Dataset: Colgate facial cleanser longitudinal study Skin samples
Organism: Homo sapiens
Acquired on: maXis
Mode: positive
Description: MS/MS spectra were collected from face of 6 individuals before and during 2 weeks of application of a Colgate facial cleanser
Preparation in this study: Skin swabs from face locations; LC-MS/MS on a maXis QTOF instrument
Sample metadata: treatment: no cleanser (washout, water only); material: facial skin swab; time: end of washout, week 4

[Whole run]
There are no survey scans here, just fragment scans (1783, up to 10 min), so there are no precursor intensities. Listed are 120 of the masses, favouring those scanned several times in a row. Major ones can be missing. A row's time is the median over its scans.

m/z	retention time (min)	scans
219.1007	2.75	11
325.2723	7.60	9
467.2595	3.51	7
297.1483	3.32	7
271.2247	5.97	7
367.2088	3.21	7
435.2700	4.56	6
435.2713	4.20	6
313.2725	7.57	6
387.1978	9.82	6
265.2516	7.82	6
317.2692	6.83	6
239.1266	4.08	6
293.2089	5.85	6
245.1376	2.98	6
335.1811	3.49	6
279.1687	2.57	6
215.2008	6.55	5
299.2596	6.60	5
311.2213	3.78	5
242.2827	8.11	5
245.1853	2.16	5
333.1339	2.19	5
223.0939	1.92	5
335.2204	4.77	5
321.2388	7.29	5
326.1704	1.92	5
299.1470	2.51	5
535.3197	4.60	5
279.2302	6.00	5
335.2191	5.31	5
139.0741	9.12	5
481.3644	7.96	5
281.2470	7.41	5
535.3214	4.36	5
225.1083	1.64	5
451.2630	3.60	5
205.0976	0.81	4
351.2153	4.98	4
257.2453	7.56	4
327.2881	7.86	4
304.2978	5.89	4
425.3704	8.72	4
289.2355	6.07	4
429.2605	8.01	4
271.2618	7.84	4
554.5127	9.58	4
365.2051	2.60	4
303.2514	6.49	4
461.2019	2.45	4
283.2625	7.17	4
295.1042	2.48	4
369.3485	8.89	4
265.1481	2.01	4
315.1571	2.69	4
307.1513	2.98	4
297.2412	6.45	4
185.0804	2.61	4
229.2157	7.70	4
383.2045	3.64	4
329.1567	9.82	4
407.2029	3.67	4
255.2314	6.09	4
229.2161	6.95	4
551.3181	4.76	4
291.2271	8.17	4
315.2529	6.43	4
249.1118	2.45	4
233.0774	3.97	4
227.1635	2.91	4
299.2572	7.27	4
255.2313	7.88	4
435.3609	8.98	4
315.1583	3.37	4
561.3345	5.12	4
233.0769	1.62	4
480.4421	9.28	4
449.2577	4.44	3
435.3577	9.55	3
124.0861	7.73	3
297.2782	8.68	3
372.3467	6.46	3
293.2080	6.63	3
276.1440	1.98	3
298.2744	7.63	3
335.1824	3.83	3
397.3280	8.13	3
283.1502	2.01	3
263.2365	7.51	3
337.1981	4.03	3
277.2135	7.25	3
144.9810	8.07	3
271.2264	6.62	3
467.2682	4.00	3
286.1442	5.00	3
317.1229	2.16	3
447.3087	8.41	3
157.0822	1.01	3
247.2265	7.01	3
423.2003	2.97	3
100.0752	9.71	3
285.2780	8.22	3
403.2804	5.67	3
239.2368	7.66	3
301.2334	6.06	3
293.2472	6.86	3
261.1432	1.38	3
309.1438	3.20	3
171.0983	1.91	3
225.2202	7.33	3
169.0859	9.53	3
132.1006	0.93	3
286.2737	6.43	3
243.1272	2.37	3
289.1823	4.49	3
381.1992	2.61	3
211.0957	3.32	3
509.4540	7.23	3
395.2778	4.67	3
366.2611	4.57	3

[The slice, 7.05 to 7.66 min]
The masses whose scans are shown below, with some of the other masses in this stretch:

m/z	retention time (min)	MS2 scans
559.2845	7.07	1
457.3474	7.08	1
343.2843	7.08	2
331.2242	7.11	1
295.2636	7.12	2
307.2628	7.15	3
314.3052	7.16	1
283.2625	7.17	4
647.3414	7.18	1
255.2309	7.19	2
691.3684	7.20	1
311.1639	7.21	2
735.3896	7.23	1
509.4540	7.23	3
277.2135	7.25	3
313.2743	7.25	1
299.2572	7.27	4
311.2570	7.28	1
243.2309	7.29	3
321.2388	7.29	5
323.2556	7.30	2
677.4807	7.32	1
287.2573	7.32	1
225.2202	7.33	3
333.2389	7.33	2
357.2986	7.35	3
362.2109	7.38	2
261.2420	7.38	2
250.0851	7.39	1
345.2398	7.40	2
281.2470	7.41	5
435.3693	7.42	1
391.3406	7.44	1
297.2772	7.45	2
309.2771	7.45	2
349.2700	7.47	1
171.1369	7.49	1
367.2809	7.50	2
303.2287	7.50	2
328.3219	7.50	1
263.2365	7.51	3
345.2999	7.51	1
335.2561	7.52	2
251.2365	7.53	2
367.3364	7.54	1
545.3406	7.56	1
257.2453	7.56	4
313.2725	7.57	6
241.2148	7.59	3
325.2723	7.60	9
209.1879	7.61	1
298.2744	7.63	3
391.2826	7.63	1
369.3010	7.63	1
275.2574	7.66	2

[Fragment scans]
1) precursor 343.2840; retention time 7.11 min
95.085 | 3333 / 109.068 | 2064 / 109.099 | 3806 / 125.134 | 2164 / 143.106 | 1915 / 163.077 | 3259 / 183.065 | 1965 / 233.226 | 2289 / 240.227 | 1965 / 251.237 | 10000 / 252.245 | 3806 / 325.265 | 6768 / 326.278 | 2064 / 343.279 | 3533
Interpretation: Best ion formula, uncertain: C20H39O4+.

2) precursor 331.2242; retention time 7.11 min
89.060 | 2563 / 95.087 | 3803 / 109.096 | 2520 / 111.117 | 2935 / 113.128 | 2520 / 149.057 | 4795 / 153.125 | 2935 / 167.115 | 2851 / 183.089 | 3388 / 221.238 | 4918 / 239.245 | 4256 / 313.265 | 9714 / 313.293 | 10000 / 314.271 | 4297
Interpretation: Low-mass fragments fit 111.117 C8H15+, 89.060 C4H9O2+. Commonly read as 89.060 (polyethylene glycol unit), though other structures fit.

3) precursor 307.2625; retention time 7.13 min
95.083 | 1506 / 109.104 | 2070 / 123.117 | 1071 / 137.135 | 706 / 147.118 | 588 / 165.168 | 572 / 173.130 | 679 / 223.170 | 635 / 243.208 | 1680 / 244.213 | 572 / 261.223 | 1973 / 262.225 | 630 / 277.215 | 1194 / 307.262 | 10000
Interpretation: Ion formula C20H35O2+; adduct and structure open. A better scan would help confirm this.

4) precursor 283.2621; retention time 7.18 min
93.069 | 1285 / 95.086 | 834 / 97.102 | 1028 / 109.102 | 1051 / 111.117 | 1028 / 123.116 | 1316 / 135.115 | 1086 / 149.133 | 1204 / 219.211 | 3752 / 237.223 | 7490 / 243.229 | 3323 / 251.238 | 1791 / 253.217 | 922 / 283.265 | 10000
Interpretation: Mass differences fit CH4O to 251.238. Low-mass fragments fit 111.117 C8H15+, 109.102 C8H13+, 97.102 C7H13+, 95.086 C7H11+.

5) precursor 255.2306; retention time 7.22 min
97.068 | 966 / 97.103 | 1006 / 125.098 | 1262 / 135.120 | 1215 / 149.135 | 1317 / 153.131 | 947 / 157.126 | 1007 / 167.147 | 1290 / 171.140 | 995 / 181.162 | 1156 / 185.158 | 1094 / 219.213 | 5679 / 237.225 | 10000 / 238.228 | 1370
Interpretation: Ion formula C16H31O2+; adduct and structure open. Much of the strong signal is not assigned to this ion.

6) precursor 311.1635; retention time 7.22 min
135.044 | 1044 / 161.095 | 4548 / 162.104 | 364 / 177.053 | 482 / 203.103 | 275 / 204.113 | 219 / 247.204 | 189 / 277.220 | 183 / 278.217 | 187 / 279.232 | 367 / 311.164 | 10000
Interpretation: Avobenzone, COc1ccc(C(=O)CC(=O)c2ccc(C(C)(C)C)cc2)cc1; C20H22O3, [M+H]+. No standard was run. Estimated probability 0.93. Likely class: Linear 1,3-diarylpropanoids.
Assigned peaks: 311.164 C20H23O3+ precursor | 177.053 C10H9O3+ (piece *C(=O)CC(=O)c1ccc(OC)cc1) | 161.095 C11H13O+ (piece *C(=O)c1ccc(C(C)(C)C)cc1) | 135.044 C8H7O2+ methylenedioxybenzyl or methoxybenzoyl
Chance of each structure for C20H22O3 [M+H]+: Avobenzone, COc1ccc(C(=O)CC(=O)c2ccc(C(C)(C)C)cc2)cc1 (0.93) | not listed (0.07)

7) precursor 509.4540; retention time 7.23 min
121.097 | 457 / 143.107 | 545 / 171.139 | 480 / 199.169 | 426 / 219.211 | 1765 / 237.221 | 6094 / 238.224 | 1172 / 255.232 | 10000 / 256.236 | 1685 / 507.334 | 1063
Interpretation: Ion formula C32H61O4+; adduct and structure open. Estimated probability 1.00.
Assigned peaks: 255.232 C16H31O2+ | 237.221 C16H29O+ | 219.211 C16H27+ | 199.169 C12H23O2+ | 171.139 C10H19O2+ | 143.107 C8H15O2+

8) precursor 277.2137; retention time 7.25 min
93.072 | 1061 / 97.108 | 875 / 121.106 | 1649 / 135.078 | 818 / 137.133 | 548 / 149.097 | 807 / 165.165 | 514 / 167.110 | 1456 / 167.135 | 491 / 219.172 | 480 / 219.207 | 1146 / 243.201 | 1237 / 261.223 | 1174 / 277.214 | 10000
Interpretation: Best ion formula, uncertain: C16H30NaO2+. A better scan would help confirm this.

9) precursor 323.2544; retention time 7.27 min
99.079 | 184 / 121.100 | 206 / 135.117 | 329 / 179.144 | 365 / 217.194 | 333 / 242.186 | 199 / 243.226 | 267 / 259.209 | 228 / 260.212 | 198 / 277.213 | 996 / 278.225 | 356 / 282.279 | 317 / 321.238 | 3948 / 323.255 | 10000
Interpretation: Ion formula C20H35O3+; adduct and structure open. A better scan would help confirm this.

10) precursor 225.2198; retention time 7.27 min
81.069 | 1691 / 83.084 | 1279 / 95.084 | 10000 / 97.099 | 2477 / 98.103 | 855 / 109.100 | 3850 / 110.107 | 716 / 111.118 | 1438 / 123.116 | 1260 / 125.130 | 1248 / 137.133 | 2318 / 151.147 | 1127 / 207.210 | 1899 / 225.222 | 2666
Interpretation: Ion formula C15H29O+; adduct and structure open. Estimated probability 1.00.
Assigned peaks: 225.222 C15H29O+ precursor | 207.210 C15H27+ | 151.147 C11H19+ | 137.133 C10H17+ | 123.116 C9H15+ | 111.118 C8H15+ | 109.100 C8H13+ | 95.084 C7H11+ | 83.084 C6H11+ | 81.069 C6H9+

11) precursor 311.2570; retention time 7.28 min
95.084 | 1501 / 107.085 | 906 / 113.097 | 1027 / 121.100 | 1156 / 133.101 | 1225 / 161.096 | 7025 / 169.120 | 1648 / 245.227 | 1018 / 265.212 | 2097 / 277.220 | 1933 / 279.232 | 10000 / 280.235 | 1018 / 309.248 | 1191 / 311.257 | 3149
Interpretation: Best ion formula, uncertain: C19H35O3+. Estimated probability 0.83.
Assigned peaks: 311.257 C19H35O3+ precursor | 279.232 C18H31O2+ | 245.227 C18H29+ | 161.096 C11H13O+ | 133.101 C10H13+ | 121.100 C9H13+ | 113.097 C7H13O+ | 107.085 C8H11+ | 95.084 C7H11+

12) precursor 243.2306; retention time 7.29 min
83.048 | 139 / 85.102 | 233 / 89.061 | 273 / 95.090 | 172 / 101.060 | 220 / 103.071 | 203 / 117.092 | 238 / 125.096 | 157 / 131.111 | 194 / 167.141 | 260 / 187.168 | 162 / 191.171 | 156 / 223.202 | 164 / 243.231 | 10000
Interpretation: Best ion formula, uncertain: C15H31O2+.

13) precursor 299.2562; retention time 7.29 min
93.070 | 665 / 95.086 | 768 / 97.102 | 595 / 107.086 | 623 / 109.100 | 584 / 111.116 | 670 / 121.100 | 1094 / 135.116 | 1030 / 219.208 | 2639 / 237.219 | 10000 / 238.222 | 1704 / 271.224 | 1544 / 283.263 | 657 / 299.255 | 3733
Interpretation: Tentatively the lipid FA 16:1 ester of ethylene glycol (C18H34O3, [M+H]+). Estimated probability 0.50.
Assigned peaks: 299.255 C18H35O3+ precursor | 271.224 C16H31O3+ | 237.219 C16H29O+ | 135.116 C10H15+ | 121.100 C9H13+ | 111.116 C8H15+ | 109.100 C8H13+ | 107.086 C8H11+ | 97.102 C7H13+ | 95.086 C7H11+ | 93.070 C7H9+

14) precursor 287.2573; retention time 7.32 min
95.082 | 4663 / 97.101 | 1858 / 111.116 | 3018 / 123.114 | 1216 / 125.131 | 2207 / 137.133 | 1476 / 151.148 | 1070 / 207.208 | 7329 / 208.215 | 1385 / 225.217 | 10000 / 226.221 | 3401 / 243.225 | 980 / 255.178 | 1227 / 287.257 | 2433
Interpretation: Best ion formula, uncertain: C17H35O3+. Much of the strong signal is not assigned to this ion.

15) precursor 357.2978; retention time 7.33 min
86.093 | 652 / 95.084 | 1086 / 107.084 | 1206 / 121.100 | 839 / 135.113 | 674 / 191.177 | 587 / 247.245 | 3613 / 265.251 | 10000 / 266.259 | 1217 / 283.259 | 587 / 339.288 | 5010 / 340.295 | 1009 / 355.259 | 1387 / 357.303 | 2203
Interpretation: Ion C21H41O4+, likely [M+H]+ of C21H40O4; structure open. Estimated probability 0.94. Likely class: Glycerolipids.
Assigned peaks: 357.303 C21H41O4+ precursor | 339.288 C21H39O3+ | 265.251 C18H33O+ | 191.177 C14H23+ | 121.100 C9H13+ | 107.084 C8H11+ | 95.084 C7H11+

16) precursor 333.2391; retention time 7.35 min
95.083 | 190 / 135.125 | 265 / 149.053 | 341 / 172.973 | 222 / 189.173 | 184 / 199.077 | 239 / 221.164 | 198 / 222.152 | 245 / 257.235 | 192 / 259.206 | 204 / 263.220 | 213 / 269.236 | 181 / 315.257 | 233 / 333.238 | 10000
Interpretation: Ion formula C19H34NaO3+; adduct and structure open. This ion alone may not settle the call.

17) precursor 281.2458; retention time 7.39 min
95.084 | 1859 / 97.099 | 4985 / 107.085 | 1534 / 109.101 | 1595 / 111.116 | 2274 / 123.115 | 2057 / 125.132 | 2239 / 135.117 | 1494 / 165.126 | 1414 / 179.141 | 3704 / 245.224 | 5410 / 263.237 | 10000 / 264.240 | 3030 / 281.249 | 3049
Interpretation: Ion C18H33O2+, likely [M+H]+ of C18H32O2; structure open. Estimated probability 0.82.
Assigned peaks: 281.249 C18H33O2+ precursor | 263.237 C18H31O+ | 245.224 C18H29+ | 179.141 C12H19O+ | 165.126 C11H17O+ | 135.117 C10H15+ | 125.132 C9H17+ | 111.116 C8H15+ | 109.101 C8H13+ | 107.085 C8H11+ | 95.084 C7H11+

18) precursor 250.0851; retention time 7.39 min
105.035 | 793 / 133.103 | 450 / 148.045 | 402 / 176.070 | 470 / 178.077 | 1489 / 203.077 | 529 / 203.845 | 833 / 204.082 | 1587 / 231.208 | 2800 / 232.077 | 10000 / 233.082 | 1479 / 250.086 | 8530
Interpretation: Best ion formula, uncertain: C16H12NO2+. A better scan would help confirm this.

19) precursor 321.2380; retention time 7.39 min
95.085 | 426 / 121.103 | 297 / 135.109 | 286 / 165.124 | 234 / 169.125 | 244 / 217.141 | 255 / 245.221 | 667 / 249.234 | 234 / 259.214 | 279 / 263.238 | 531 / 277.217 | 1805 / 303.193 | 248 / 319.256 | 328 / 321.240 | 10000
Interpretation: Elutes with scan 13, and together they fit one molecule, C18H34O3, as [M+H]+ there and [M+Na]+ here. The ion is then C18H34NaO3+.

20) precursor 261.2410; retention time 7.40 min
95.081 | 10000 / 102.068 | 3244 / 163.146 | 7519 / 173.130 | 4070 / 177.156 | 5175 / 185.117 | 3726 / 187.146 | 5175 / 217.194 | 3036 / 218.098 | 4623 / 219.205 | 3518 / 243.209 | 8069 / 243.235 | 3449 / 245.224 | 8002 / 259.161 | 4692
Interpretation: Best ion formula, uncertain: C15H33O3+. A better scan would help confirm this.

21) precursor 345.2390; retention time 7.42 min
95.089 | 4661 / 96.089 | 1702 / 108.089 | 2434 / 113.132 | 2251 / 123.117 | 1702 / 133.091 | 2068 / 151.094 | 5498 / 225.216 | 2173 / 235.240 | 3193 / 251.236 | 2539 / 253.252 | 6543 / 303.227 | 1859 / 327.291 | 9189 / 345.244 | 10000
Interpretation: Mass differences fit C2H2O to 303.227. Low-mass fragments fit 123.117 C9H15+, 113.132 C8H17+.

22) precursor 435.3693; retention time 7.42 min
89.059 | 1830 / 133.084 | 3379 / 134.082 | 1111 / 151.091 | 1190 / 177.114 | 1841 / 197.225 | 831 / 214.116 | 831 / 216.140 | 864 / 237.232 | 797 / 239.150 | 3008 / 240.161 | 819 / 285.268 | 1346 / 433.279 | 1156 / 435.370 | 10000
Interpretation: Ion C24H51O6+, likely [M+H]+ of C24H50O6; structure open.

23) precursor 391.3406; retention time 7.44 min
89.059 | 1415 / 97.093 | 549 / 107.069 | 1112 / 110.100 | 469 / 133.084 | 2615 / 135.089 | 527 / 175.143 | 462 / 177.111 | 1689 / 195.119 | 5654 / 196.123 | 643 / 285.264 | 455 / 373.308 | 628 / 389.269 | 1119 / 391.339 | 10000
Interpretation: Ion formula C22H47O5+; adduct and structure open. A better scan would help confirm this.

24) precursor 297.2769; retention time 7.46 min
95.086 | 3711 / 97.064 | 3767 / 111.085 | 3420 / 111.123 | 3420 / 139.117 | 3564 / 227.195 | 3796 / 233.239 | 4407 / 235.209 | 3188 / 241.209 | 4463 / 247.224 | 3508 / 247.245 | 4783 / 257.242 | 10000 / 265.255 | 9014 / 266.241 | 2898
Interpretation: Low-mass fragments fit 95.086 C7H11+.

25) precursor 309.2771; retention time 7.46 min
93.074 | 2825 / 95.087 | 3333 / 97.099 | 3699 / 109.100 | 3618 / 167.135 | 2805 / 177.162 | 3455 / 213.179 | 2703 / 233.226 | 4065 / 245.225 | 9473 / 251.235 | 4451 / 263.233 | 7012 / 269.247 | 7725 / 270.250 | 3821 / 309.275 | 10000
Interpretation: Low-mass fragments fit 95.087 C7H11+.

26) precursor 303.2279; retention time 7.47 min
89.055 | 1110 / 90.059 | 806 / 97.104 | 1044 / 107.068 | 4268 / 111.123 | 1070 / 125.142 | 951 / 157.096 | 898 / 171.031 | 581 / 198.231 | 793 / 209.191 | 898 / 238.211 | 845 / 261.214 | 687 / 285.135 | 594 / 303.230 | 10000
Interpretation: Ion formula C18H32NaO2+; adduct and structure open. This ion alone may not settle the call.

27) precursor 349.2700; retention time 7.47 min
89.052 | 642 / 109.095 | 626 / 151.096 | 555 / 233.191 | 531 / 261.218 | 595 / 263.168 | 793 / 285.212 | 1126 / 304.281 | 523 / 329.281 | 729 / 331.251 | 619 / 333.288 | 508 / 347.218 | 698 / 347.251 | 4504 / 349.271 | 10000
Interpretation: Best ion formula, uncertain: C20H38NaO3+. This ion alone may not settle the call.

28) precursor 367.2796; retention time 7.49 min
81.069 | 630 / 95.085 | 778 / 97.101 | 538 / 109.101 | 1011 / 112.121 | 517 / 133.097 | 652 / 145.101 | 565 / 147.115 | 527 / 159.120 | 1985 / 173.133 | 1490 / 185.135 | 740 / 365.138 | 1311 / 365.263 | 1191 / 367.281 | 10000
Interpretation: Best ion formula, uncertain: C20H40NaO4+. This ion alone may not settle the call.

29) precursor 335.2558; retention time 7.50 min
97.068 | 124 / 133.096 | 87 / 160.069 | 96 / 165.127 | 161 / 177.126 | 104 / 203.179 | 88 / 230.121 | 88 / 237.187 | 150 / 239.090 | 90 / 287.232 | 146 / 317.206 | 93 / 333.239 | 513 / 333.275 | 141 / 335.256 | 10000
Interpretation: Best ion formula, uncertain: C21H35O3+. A better scan would help confirm this.

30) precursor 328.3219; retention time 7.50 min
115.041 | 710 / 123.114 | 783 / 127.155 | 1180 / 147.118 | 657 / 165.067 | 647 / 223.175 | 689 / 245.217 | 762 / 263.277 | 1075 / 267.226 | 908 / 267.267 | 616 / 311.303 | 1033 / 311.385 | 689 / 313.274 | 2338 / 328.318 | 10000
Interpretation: Best ion formula, uncertain: C20H42NO2+.

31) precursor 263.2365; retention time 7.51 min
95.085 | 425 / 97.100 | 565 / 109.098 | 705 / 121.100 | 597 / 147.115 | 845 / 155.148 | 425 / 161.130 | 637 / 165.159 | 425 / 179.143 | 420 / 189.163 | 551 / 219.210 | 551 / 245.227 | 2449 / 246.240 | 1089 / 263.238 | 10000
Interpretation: Ion formula C18H31O+; adduct and structure open. Possibly formed in the source.

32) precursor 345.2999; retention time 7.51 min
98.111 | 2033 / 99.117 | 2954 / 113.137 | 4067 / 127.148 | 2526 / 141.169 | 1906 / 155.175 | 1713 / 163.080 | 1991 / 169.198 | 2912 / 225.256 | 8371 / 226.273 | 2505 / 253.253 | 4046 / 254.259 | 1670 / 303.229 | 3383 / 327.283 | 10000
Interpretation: Best ion formula, uncertain: C20H41O4+.

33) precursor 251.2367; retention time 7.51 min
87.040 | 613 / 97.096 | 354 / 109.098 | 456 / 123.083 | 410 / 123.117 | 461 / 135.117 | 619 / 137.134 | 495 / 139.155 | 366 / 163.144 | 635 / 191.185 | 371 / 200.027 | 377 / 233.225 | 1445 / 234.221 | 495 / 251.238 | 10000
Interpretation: Ion formula C17H31O+; adduct and structure open. Possibly formed in the source.

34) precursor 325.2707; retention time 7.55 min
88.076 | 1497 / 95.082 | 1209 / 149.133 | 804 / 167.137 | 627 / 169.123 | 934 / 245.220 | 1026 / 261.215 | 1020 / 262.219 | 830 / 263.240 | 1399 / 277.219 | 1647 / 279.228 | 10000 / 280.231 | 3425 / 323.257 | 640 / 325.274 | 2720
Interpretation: Ion formula C20H37O3+; adduct and structure open. A better scan would help confirm this. Much of the strong signal is not assigned to this ion.

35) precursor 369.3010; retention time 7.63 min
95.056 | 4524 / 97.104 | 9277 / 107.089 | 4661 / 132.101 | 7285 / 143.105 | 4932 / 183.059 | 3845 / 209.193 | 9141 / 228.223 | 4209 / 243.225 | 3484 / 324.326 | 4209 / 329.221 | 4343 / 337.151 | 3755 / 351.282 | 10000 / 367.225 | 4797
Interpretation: Best ion formula, uncertain: C22H41O4+. A better scan would help confirm this. Much of the strong signal is not assigned to this ion.

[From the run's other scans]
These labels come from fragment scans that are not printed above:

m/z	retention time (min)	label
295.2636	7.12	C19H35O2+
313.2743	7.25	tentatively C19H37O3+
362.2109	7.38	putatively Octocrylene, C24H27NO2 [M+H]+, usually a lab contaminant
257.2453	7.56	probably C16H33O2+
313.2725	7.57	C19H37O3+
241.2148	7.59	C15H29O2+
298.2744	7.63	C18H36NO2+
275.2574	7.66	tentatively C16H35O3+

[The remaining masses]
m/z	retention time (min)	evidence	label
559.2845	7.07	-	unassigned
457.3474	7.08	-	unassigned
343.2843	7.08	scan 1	tentatively C20H39O4+
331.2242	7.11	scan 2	unassigned
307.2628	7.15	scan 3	probably C20H35O2+
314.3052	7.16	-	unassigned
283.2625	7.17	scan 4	unassigned
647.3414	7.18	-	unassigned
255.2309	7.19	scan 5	probably C16H31O2+ (the spectrum may be mixed)
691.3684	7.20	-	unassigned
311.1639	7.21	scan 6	Avobenzone, C20H22O3 [M+H]+
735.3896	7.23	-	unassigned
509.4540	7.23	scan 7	C32H61O4+
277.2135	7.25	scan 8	tentatively C16H30NaO2+
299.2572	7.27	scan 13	tentatively FA 16:1 ester of ethylene glycol, C18H34O3 [M+H]+
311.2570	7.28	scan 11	tentatively C19H35O3+
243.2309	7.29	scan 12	tentatively C15H31O2+
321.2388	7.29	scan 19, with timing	probably [M+Na]+ of the molecule that gives 299.2572 (tentatively FA 16:1 ester of ethylene glycol)
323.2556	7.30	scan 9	probably C20H35O3+
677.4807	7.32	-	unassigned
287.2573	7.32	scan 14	tentatively C17H35O3+ (the spectrum may be mixed)
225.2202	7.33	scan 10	C15H29O+
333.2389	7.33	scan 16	probably C19H34NaO3+
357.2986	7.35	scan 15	probably C21H40O4 [M+H]+
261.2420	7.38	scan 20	tentatively C15H33O3+
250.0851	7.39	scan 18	tentatively C16H12NO2+
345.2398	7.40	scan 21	unassigned
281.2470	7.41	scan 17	probably C18H32O2 [M+H]+
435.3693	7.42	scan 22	probably C24H50O6 [M+H]+
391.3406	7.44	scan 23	probably C22H47O5+
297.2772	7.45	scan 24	unassigned
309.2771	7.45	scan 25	unassigned
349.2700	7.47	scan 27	tentatively C20H38NaO3+
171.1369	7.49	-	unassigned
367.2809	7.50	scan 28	tentatively C20H40NaO4+
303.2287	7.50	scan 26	probably C18H32NaO2+
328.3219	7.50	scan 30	tentatively C20H42NO2+
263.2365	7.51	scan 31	probably C18H31O+
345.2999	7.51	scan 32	tentatively C20H41O4+
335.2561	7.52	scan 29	tentatively C21H35O3+
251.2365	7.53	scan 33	probably C17H31O+
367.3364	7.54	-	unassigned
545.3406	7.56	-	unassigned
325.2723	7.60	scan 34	probably C20H37O3+ (the spectrum may be mixed)
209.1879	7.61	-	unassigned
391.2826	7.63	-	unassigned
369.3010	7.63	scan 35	tentatively C22H41O4+ (the spectrum may be mixed)

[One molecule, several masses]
- At 7.27 min, 2 masses probably come from one molecule, tentatively FA 16:1 ester of ethylene glycol (C18H34O3): 299.2572 [M+H]+ and 321.2388 [M+Na]+.